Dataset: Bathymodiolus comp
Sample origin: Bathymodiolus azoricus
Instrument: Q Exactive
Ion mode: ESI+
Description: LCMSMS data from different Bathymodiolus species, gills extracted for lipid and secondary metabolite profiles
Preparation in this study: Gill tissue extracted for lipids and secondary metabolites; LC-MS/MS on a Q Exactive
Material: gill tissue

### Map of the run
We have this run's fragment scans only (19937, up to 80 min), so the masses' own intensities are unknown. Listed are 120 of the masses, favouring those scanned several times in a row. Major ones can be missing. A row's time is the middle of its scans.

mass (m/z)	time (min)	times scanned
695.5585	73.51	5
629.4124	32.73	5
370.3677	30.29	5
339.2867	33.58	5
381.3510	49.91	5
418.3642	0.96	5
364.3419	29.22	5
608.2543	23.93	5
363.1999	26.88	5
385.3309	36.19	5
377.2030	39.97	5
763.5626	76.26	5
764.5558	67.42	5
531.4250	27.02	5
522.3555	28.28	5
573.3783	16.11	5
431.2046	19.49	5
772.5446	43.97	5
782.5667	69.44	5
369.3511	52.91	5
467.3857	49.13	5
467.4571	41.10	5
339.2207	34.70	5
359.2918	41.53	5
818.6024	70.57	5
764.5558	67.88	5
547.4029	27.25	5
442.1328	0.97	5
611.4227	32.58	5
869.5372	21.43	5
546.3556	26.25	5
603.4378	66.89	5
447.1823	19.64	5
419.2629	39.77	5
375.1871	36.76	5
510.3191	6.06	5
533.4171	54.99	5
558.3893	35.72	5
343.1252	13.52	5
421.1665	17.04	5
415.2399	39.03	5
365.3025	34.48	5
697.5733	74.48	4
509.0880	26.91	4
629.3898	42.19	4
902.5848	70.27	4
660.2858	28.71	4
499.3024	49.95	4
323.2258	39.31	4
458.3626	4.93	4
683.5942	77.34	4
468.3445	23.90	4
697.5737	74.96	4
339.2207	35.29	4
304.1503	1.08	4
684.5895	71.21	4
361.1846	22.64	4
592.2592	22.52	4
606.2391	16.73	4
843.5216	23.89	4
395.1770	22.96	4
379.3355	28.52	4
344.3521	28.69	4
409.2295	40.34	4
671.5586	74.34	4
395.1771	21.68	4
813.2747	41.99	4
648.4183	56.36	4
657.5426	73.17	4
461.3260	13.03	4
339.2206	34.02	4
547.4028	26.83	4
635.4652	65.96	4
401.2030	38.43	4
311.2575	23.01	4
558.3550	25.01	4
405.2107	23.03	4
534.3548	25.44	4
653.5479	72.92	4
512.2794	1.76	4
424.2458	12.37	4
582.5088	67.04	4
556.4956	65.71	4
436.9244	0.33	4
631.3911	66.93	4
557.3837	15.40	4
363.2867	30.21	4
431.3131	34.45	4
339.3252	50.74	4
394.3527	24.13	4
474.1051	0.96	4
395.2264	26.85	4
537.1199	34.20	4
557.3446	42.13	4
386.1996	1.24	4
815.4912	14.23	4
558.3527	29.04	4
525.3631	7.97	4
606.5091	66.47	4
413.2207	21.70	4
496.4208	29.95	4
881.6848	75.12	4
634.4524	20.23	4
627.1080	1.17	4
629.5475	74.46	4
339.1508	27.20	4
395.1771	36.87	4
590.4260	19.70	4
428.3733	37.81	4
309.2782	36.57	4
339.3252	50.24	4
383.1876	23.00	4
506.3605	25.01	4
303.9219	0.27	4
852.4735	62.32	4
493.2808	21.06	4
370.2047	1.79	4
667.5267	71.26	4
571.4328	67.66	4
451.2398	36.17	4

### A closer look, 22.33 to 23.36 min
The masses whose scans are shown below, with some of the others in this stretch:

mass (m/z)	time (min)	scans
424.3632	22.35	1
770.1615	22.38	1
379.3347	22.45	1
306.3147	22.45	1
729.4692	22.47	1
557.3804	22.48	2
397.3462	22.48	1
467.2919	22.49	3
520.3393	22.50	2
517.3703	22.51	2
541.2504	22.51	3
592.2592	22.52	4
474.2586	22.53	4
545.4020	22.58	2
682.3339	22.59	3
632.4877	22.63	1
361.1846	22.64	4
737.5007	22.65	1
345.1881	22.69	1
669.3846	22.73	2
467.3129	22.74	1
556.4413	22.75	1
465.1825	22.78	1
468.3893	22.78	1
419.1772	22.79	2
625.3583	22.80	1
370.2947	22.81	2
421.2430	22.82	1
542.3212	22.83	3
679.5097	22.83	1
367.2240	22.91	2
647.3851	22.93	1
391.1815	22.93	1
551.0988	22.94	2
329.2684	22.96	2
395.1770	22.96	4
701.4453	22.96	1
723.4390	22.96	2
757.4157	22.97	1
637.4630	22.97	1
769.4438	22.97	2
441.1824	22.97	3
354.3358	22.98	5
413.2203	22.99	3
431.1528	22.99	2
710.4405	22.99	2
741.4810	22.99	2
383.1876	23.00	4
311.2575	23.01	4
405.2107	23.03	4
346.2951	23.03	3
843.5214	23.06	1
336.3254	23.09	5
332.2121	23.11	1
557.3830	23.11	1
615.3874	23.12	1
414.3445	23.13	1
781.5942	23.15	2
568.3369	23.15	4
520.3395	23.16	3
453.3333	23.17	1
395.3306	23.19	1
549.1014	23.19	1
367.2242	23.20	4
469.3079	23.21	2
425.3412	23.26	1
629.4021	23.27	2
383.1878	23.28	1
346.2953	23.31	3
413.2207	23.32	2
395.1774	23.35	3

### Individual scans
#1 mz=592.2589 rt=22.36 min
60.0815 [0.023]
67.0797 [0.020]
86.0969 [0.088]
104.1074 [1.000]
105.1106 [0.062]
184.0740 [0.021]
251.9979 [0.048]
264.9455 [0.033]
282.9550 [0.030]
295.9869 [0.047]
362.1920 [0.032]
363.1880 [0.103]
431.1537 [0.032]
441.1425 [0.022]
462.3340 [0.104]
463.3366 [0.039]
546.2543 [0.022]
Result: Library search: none. Formula: undetermined. By mass alone: 104.1074 C5H14NO+, 86.0969 C5H12N+.

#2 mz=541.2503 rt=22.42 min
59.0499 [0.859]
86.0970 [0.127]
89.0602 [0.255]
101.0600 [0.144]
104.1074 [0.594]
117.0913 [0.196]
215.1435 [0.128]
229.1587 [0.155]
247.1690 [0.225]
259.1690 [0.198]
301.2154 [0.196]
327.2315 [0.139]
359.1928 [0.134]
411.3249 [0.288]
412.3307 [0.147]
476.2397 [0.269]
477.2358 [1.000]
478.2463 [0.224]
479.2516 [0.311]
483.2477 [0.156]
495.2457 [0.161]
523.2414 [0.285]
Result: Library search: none. Tentative formulas, best first: C24H37N4O10+ 0.56; C27H38N2NaO8+ 0.43. If right, neutral C24H36N4O10, [M+H]+. If C24H37N4O10+: assigned ions: 523.2414 C24H35N4O9+, 495.2457 C23H35N4O8+, 479.2516 C23H35N4O7+, 477.2358 C23H33N4O7+, 229.1587 C16H21O+, 215.1435 C15H19O+, 117.0913 C6H13O2+, 104.1074 C5H14NO+, 101.0600 C5H9O2+, 89.0602 C4H9O2+, 86.0970 C5H12N+, 59.0499 C3H7O+. Precursor loses H2O to 523.2414, CH2O2 to 495.2457, CH2O2 + H2O to 477.2358.

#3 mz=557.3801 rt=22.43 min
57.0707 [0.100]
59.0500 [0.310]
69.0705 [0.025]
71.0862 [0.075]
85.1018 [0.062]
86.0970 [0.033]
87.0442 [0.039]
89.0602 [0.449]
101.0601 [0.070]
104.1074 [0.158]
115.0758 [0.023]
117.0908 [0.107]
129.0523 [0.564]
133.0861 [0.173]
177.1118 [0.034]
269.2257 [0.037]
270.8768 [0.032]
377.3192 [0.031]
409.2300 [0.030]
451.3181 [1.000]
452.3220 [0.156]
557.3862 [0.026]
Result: Ion formula probably C30H49N6O4+. This spectrum alone may not be enough to confirm it. Confidence 0.63.
Ranked candidates for C30H48N6O4 [M+H]+: 0.08 O=C(NCCCNCCCNCCCCNCCCNCCCNC(=O)c1ccccc1O)c1ccccc1O (in silico) | 0.03 O=C(NCCCNCCCNCCCCNCCCNCCCNC(=O)c1ccc(O)cc1)c1ccc(O)cc1 (in silico) | 0.89 other
Peak assignments: m/z 57.0707 C4H9+ | m/z 59.0500 C3H7O+ | m/z 71.0862 C5H11+ | m/z 85.1018 C6H13+ | m/z 101.0601 C5H9O2+ | m/z 104.1074 C5H14NO+ | m/z 117.0908 C6H13O2+ | m/z 451.3181 C26H39N6O+ | m/z 557.3862 precursor

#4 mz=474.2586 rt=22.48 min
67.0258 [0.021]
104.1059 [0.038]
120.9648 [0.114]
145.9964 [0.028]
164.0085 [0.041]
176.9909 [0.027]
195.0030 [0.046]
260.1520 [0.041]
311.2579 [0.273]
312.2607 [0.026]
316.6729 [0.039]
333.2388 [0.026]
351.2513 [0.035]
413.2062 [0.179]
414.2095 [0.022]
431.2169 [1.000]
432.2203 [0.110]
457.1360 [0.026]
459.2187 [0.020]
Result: A weak lead: LPE 16:1, C21H42NO7P, [M+Na]+. Confidence 0.52.
Peak assignments: m/z 164.0085 C2H8NNaO4P+ | m/z 195.0030 C3H9NaO6P+ | m/z 311.2579 C19H35O3+ | m/z 413.2062 C19H35NaO6P+ (loss of C2H7NO) | m/z 431.2169 C19H37NaO7P+ (loss of C2H5N)

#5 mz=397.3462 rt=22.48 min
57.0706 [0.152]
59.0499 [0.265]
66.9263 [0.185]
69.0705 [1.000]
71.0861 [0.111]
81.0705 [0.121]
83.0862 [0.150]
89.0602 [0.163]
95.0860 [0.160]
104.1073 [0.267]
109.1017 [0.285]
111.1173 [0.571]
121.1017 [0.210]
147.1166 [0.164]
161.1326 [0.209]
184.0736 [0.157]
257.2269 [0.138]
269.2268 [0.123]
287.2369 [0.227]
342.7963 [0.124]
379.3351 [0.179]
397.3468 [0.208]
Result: Composition C28H45O+; not identified further. Confidence 1.00. Class: Steroids and steroid derivatives.
Peak assignments: m/z 57.0706 C4H9+ | m/z 59.0499 C3H7O+ | m/z 69.0705 C5H9+ | m/z 71.0861 C5H11+ | m/z 81.0705 C6H9+ | m/z 83.0862 C6H11+ | m/z 95.0860 C7H11+ | m/z 109.1017 C8H13+ | m/z 111.1173 C8H15+ | m/z 121.1017 C9H13+ | m/z 147.1166 C11H15+ | m/z 161.1326 C12H17+ | m/z 257.2269 C19H29+ | m/z 269.2268 C20H29+ | m/z 287.2369 C20H31O+ | m/z 397.3468 precursor

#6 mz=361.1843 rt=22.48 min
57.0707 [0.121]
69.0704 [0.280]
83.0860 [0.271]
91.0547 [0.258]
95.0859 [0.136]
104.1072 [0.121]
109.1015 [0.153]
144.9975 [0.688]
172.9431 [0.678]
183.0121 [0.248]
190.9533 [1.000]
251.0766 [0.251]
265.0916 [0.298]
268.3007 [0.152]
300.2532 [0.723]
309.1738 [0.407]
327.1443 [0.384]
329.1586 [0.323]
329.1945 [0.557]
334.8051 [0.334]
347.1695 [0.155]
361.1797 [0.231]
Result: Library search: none. Formula: undetermined. Precursor loses CH4O to 329.1586. By mass alone: 109.1015 C8H13+, 104.1072 C5H14NO+, 95.0859 C7H11+, 91.0547 C7H7+, 83.0860 C6H11+, 69.0704 C5H9+, 57.0707 C4H9+.

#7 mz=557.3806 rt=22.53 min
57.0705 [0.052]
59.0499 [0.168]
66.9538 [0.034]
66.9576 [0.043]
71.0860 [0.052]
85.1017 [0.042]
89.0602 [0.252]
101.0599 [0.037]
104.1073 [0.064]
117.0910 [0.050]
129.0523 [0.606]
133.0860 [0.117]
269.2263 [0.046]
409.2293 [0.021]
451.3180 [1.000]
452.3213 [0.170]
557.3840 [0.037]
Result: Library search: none. Formula: undetermined. By mass alone: 133.0860 C6H13O3+, 104.1073 C5H14NO+, 89.0602 C4H9O2+, 71.0860 C5H11+, 59.0499 C3H7O+, 57.0705 C4H9+.

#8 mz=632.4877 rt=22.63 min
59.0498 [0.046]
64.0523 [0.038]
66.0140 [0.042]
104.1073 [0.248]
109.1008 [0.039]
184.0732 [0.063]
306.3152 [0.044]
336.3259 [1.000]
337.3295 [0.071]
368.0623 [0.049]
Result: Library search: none. Tentative formulas, best first: C38H66NO6+ 0.52. If C38H66NO6+: assigned product ions: 336.3259 C22H42NO+, 59.0498 C3H7O+.

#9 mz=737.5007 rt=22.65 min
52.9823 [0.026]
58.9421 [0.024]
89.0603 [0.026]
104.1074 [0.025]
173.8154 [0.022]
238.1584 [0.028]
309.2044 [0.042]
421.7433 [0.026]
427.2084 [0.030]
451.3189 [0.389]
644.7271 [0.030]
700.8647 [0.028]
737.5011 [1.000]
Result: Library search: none. Formula: undetermined. By mass alone: 104.1074 C5H14NO+, 89.0603 C4H9O2+.

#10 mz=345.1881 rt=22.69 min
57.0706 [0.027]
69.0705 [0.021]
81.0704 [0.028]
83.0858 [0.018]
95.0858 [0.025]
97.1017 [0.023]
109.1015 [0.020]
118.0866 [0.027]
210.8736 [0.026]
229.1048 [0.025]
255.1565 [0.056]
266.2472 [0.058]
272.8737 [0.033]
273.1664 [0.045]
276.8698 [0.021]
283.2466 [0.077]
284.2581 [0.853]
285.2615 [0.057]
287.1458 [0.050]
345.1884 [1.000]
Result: Ion formula probably C15H30NaO7+. This spectrum alone may not be enough to confirm it.

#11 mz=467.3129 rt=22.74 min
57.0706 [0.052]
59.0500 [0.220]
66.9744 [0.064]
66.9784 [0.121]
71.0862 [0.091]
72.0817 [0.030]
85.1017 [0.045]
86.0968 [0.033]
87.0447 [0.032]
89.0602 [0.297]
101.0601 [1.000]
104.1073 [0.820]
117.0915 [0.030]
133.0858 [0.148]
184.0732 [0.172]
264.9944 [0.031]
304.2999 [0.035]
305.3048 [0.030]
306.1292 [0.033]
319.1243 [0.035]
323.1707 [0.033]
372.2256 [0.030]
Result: Ion formula probably C23H48O7P+. This spectrum alone may not be enough to confirm it. Confidence 0.56.
Peak assignments: m/z 57.0706 C4H9+ | m/z 59.0500 C3H7O+ | m/z 71.0862 C5H11+ | m/z 85.1017 C6H13+ | m/z 89.0602 C4H9O2+ | m/z 101.0601 C5H9O2+ | m/z 133.0858 C6H13O3+

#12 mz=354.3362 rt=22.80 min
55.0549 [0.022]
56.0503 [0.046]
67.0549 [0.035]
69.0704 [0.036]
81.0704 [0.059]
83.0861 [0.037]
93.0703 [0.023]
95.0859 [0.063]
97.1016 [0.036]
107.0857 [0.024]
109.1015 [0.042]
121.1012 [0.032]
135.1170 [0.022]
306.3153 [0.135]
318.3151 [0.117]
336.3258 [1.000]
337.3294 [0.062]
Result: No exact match. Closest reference: SPB 17:1;O2 ([M+H]+ 286.2741), shifted by +68.0626 (+C5H8). Ion C22H44NO2+, neutral C22H43NO2. Treat the relationship as a lead only.
Peak assignments: m/z 55.0549 C4H7+ | m/z 56.0503 C3H6N+ | m/z 67.0549 C5H7+ | m/z 69.0704 C5H9+ | m/z 81.0704 C6H9+ | m/z 83.0861 C6H11+ | m/z 93.0703 C7H9+ | m/z 95.0859 C7H11+ | m/z 97.1016 C7H13+ | m/z 107.0857 C8H11+ | m/z 109.1015 C8H13+ | m/z 121.1012 C9H13+ | m/z 135.1170 C10H15+ | m/z 306.3153 C21H40N+ (loss of CH4O2) | m/z 336.3258 C22H42NO+ (loss of H2O)

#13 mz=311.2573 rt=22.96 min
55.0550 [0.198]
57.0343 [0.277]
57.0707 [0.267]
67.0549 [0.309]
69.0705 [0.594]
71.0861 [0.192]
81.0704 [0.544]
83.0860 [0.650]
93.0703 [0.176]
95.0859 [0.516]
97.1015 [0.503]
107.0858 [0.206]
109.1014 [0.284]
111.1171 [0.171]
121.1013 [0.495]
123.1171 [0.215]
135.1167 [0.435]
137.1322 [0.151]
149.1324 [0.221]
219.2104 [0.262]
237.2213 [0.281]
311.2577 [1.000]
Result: Composition C19H35O3+; not identified further. Confidence 1.00. Class: Glycerolipids. May be an in-source fragment.
Peak assignments: m/z 55.0550 C4H7+ | m/z 57.0343 C3H5O+ | m/z 57.0707 C4H9+ | m/z 67.0549 C5H7+ | m/z 69.0705 C5H9+ | m/z 71.0861 C5H11+ | m/z 81.0704 C6H9+ | m/z 83.0860 C6H11+ | m/z 93.0703 C7H9+ | m/z 95.0859 C7H11+ | m/z 97.1015 C7H13+ | m/z 107.0858 C8H11+ | m/z 109.1014 C8H13+ | m/z 111.1171 C8H15+ | m/z 121.1013 C9H13+ | m/z 123.1171 C9H15+ | m/z 135.1167 C10H15+ | m/z 137.1322 C10H17+ | m/z 149.1324 C11H17+ | m/z 219.2104 C16H27+ (loss of C3H8O3) | m/z 237.2213 C16H29O+ (loss of C3H6O2) | m/z 311.2577 precursor

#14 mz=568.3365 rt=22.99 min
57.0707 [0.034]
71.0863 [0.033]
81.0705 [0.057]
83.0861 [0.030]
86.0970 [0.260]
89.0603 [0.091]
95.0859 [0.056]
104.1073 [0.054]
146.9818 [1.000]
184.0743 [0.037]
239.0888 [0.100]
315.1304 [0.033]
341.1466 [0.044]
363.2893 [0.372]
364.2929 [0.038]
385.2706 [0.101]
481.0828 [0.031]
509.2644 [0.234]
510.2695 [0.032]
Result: Lipid LPC 20:3 (C28H52NO7P, [M+Na]+); chains and positions are not fixed. Confidence 0.90.
Peak assignments: m/z 81.0705 C6H9+ | m/z 86.0970 C5H12N+ | m/z 95.0859 C7H11+ | m/z 104.1073 C5H14NO+ | m/z 146.9818 C2H5NaO4P+ | m/z 509.2644 C25H43NaO7P+ (loss of C3H9N)

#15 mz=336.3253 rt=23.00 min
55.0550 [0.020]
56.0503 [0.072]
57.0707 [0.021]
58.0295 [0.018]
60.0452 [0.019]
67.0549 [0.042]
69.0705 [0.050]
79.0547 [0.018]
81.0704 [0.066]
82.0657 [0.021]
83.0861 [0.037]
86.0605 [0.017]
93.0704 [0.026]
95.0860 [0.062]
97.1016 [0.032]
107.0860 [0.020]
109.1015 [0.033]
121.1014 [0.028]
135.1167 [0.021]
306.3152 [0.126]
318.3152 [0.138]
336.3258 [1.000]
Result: Composition C22H42NO+; not identified further. Confidence 0.99.
Peak assignments: m/z 55.0550 C4H7+ | m/z 56.0503 C3H6N+ | m/z 57.0707 C4H9+ | m/z 58.0295 C2H4NO+ | m/z 60.0452 C2H6NO+ | m/z 67.0549 C5H7+ | m/z 69.0705 C5H9+ | m/z 79.0547 C6H7+ | m/z 81.0704 C6H9+ | m/z 82.0657 C5H8N+ | m/z 83.0861 C6H11+ | m/z 86.0605 C4H8NO+ | m/z 93.0704 C7H9+ | m/z 95.0860 C7H11+ | m/z 97.1016 C7H13+ | m/z 107.0860 C8H11+ | m/z 109.1015 C8H13+ | m/z 121.1014 C9H13+ | m/z 135.1167 C10H15+ | m/z 306.3152 C21H40N+ (loss of CH2O) | m/z 318.3152 C22H40N+ (loss of H2O) | m/z 336.3258 precursor

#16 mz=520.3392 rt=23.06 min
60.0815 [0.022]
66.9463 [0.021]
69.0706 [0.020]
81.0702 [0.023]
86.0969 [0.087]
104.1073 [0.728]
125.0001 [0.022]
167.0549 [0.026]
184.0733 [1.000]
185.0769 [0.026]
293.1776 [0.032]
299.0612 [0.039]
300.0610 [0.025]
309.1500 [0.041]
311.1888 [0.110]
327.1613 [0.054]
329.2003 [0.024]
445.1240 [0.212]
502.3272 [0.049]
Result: Fragments are those of a lysophosphatidylcholine. Mass fits LPC 18:2, C26H50NO7P, as [M+H]+.
Peak assignments: m/z 86.0969 C5H12N+ | m/z 104.1073 C5H14NO+ | m/z 184.0733 C5H15NO4P+

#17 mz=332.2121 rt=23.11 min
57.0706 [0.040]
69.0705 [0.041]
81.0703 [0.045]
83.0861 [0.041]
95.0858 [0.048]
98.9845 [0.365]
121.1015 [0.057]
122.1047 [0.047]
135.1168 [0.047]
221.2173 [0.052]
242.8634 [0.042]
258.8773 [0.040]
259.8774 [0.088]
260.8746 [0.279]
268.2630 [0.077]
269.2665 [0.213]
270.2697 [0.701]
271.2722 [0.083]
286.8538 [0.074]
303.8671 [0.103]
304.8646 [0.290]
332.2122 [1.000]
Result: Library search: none. Formula: undetermined. By mass alone: 135.1168 C10H15+, 121.1015 C9H13+, 95.0858 C7H11+, 83.0861 C6H11+, 81.0703 C6H9+, 69.0705 C5H9+, 57.0706 C4H9+.

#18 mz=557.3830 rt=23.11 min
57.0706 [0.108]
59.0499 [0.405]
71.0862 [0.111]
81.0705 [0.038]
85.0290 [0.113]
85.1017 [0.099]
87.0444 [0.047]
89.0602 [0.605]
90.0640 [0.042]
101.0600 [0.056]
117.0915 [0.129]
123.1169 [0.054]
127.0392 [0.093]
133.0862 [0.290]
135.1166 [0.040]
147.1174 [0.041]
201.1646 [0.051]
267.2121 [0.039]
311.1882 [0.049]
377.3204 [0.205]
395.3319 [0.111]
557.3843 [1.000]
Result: Ion formula probably C34H53O6+. Confidence 0.60.
Peak assignments: m/z 57.0706 C4H9+ | m/z 59.0499 C3H7O+ | m/z 71.0862 C5H11+ | m/z 81.0705 C6H9+ | m/z 85.0290 C4H5O2+ | m/z 85.1017 C6H13+ | m/z 87.0444 C4H7O2+ | m/z 101.0600 C5H9O2+ | m/z 117.0915 C6H13O2+ | m/z 123.1169 C9H15+ | m/z 127.0392 C6H7O3+ | m/z 135.1166 C10H15+ | m/z 147.1174 C11H15+ | m/z 201.1646 C15H21+ | m/z 267.2121 C20H27+ | m/z 377.3204 C28H41+ | m/z 395.3319 C28H43O+ | m/z 557.3843 precursor

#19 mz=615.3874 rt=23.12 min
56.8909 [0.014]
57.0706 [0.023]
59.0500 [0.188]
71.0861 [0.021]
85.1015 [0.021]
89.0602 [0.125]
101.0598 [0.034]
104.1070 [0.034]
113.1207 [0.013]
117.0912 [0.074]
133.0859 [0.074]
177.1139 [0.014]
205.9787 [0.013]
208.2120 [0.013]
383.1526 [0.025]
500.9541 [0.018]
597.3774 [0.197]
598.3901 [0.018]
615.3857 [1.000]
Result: Ion formula probably C34H56NaO8+. Confidence 0.66.
Peak assignments: m/z 57.0706 C4H9+ | m/z 59.0500 C3H7O+ | m/z 71.0861 C5H11+ | m/z 85.1015 C6H13+ | m/z 101.0598 C5H9O2+ | m/z 117.0912 C6H13O2+ | m/z 597.3774 C34H54NaO7+ (loss of H2O) | m/z 615.3857 precursor

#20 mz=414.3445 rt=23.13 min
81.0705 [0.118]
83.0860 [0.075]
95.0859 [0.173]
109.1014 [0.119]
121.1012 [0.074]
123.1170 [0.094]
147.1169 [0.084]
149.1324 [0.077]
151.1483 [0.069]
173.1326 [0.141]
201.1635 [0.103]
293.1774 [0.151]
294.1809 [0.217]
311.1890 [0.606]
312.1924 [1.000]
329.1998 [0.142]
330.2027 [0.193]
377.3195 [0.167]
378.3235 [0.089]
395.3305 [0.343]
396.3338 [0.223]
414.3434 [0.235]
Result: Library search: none. Formula: undetermined. By mass alone: 173.1326 C13H17+, 151.1483 C11H19+, 149.1324 C11H17+, 147.1169 C11H15+, 123.1170 C9H15+, 121.1012 C9H13+, 109.1014 C8H13+, 95.0859 C7H11+, 83.0860 C6H11+, 81.0705 C6H9+.

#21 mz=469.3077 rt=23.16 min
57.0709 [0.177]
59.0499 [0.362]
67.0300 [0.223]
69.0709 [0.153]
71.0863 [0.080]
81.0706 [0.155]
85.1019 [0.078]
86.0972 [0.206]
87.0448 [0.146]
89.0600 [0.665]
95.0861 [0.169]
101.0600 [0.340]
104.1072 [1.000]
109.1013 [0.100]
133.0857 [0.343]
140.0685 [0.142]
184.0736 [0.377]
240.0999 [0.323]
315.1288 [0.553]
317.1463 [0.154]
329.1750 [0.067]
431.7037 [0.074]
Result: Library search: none. Formula: undetermined. By mass alone: 109.1013 C8H13+, 104.1072 C5H14NO+, 101.0600 C5H9O2+, 95.0861 C7H11+, 89.0600 C4H9O2+, 87.0448 C4H7O2+, 86.0972 C5H12N+, 85.1019 C6H13+, 81.0706 C6H9+, 71.0863 C5H11+, 59.0499 C3H7O+.

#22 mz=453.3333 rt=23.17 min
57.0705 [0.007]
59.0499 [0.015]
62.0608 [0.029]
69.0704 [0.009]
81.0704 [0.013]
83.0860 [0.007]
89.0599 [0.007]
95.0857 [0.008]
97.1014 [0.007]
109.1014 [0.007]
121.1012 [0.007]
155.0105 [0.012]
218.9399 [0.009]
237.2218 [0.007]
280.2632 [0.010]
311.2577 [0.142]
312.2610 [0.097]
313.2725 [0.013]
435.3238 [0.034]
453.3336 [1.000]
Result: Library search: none. Formula: undetermined. Precursor loses H2O to 435.3238. By mass alone: 121.1012 C9H13+, 97.1014 C7H13+, 95.0857 C7H11+, 83.0860 C6H11+, 81.0704 C6H9+, 69.0704 C5H9+, 62.0608 C2H8NO+, 57.0705 C4H9+.

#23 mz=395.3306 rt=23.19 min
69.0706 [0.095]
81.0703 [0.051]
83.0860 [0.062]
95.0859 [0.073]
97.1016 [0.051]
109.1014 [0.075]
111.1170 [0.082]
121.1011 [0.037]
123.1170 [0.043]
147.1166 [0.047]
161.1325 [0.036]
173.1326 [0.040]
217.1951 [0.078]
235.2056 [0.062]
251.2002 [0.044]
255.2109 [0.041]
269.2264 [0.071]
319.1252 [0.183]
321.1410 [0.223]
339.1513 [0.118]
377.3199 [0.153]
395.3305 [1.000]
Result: Ion formula probably C28H43O+. Confidence 0.59. Class: Steroids and steroid derivatives.
Ranked candidates for C28H42O [M+H]+: 0.14 ergosta-5,7,22,24(28)-tetraen-3beta-ol, C=C(C=CC(C)C1CCC2C3=CC=C4CC(O)CCC4(C)C3CCC21C)C(C)C | 0.07 C=C(C=CC(C)C1CCC2C3=C(CCC21C)C1(C)CCC(O)CC1=CC3)C(C)C | 0.06 C=C1CCC(C)CC1=CC=C1CCCC2(C)C1CCC2C(C)C=CC(O)C1CC1 | 0.05 C=C1CCC(C(C)=O)CC1=CC=C1CCCC2(C)C1CCC2C(C)C=CC(C)C | 0.04 C=C1CCC(O)=CC1=CC=C1CCCC2(C)C1CCC2C(C)C=CC(C)C(C)C | 0.64 other
Peak assignments: m/z 69.0706 C5H9+ | m/z 81.0703 C6H9+ | m/z 83.0860 C6H11+ | m/z 95.0859 C7H11+ | m/z 97.1016 C7H13+ | m/z 109.1014 C8H13+ | m/z 111.1170 C8H15+ | m/z 121.1011 C9H13+ | m/z 123.1170 C9H15+ | m/z 147.1166 C11H15+ | m/z 161.1325 C12H17+ | m/z 173.1326 C13H17+ | m/z 217.1951 C16H25+ | m/z 235.2056 C16H27O+ | m/z 255.2109 C19H27+ | m/z 269.2264 C20H29+ | m/z 377.3199 C28H41+ (loss of H2O) | m/z 395.3305 precursor

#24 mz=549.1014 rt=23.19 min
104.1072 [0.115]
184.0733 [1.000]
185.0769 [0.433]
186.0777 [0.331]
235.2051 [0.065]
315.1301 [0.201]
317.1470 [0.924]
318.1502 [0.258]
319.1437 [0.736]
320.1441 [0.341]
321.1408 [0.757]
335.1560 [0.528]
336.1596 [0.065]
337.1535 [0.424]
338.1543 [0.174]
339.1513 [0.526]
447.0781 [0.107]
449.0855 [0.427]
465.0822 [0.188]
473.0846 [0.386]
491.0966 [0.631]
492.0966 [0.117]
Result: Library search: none. Formula: undetermined. By mass alone: 104.1072 C5H14NO+.

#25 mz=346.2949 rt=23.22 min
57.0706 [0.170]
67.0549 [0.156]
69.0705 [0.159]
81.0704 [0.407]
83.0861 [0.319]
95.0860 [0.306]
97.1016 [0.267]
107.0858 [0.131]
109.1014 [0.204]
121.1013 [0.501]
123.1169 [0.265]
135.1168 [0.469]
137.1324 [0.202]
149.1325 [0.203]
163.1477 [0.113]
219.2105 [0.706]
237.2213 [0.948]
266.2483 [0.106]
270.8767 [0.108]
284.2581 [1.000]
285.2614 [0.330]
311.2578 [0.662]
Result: Composition C19H40NO4+; not identified further. Confidence 1.00. Class: Glycerolipids.
Peak assignments: m/z 57.0706 C4H9+ | m/z 67.0549 C5H7+ | m/z 69.0705 C5H9+ | m/z 81.0704 C6H9+ | m/z 83.0861 C6H11+ | m/z 95.0860 C7H11+ | m/z 97.1016 C7H13+ | m/z 107.0858 C8H11+ | m/z 109.1014 C8H13+ | m/z 121.1013 C9H13+ | m/z 123.1169 C9H15+ | m/z 135.1168 C10H15+ | m/z 137.1324 C10H17+ | m/z 149.1325 C11H17+ | m/z 163.1477 C12H19+ | m/z 219.2105 C16H27+ | m/z 237.2213 C16H29O+ | m/z 266.2483 C17H32NO+ | m/z 284.2581 C17H34NO2+ (loss of C2H6O2) | m/z 311.2578 C19H35O3+ (loss of H2O + NH3)

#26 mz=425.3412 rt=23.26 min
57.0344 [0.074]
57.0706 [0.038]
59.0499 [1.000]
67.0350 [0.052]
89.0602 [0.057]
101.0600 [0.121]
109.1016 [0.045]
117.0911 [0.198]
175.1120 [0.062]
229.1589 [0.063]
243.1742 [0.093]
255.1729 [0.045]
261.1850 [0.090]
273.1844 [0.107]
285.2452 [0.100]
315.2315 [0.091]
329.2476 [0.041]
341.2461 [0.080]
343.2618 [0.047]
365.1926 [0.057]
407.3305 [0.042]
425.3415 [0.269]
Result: Composition C29H45O2+; not identified further. Confidence 0.95.
Peak assignments: m/z 57.0344 C3H5O+ | m/z 59.0499 C3H7O+ | m/z 101.0600 C5H9O2+ | m/z 109.1016 C8H13+ | m/z 117.0911 C6H13O2+ | m/z 175.1120 C12H15O+ | m/z 229.1589 C16H21O+ | m/z 243.1742 C17H23O+ | m/z 261.1850 C17H25O2+ | m/z 329.2476 C22H33O2+ (loss of C7H12) | m/z 407.3305 C29H43O+ (loss of H2O) | m/z 425.3415 precursor

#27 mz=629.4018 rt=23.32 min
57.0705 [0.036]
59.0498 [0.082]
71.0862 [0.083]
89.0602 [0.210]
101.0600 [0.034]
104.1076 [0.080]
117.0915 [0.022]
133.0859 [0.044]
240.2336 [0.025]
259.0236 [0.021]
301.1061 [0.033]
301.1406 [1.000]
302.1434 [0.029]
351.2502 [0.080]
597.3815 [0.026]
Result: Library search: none. Formula: undetermined. By mass alone: 104.1076 C5H14NO+, 89.0602 C4H9O2+, 71.0862 C5H11+, 59.0498 C3H7O+.

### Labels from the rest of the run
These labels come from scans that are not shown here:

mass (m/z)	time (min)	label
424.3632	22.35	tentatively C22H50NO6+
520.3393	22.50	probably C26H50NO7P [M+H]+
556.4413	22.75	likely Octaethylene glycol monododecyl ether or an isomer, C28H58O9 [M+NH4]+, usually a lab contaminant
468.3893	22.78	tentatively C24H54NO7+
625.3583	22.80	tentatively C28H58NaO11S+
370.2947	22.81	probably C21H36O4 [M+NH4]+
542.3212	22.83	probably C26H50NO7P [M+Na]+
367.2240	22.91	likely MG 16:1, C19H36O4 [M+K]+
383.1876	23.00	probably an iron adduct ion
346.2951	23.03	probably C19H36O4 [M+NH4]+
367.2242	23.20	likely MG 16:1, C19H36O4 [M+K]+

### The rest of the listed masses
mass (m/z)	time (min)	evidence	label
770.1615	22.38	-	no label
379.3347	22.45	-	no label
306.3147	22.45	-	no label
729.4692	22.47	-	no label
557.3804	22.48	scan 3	tentatively C30H49N6O4+
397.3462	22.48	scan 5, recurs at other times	C28H45O+ (perhaps background, or a peak's tail)
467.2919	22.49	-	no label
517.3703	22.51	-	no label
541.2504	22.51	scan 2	no label
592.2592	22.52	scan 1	no label
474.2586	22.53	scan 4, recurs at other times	tentatively LPE 16:1, C21H42NO7P [M+Na]+ (perhaps background, or a peak's tail)
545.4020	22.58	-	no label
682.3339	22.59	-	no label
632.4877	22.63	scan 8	no label
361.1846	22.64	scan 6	no label
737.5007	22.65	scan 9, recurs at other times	no label (perhaps background, or a peak's tail)
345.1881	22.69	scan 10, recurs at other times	tentatively C15H30NaO7+ (perhaps background, or a peak's tail)
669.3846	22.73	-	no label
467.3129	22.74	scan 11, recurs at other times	tentatively C23H48O7P+ (perhaps background, or a peak's tail)
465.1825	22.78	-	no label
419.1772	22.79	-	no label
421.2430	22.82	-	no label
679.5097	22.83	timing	probably [2M+Na]+ of the molecule that gives 367.2240 (likely MG 16:1)
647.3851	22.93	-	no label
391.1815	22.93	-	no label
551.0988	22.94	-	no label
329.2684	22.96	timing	probably [M+H]+ of the molecule that gives 367.2240 (likely MG 16:1)
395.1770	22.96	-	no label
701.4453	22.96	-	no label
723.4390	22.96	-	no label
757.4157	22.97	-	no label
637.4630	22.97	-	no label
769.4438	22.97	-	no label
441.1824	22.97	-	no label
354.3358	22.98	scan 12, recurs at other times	probably C22H43NO2 [M+H]+ (perhaps background, or a peak's tail)
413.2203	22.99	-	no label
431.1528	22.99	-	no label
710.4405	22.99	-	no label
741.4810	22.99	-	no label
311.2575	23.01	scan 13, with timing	probably [M+H-H2O]+ of the molecule that gives 346.2951 (C19H36O4)
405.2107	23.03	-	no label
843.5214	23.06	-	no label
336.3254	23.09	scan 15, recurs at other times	C22H42NO+ (perhaps background, or a peak's tail)
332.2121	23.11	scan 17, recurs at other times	no label (perhaps background, or a peak's tail)
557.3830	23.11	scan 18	tentatively C34H53O6+
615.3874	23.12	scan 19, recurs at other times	tentatively C34H56NaO8+ (perhaps background, or a peak's tail)
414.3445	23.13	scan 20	no label
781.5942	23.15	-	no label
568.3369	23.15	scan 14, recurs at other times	LPC 20:3, C28H52NO7P [M+Na]+ (perhaps background, or a peak's tail)
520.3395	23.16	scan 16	LPC 18:2, C26H50NO7P [M+H]+
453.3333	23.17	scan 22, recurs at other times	no label (perhaps background, or a peak's tail)
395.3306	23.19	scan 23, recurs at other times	tentatively C28H43O+ (perhaps background, or a peak's tail)
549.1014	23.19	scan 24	no label
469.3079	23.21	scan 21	no label
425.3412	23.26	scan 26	C29H45O2+
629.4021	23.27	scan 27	no label
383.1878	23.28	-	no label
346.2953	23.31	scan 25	C19H40NO4+
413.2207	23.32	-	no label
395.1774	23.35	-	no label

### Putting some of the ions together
- At 22.91 min, 3 masses probably come from one molecule, likely MG 16:1 (C19H36O4): 367.2240 [M+K]+, 329.2684 [M+H]+ and 679.5097 [2M+Na]+.
- At 23.03 min, 2 masses probably come from one molecule, C19H36O4: 346.2951 [M+NH4]+ and 311.2575 [M+H-H2O]+.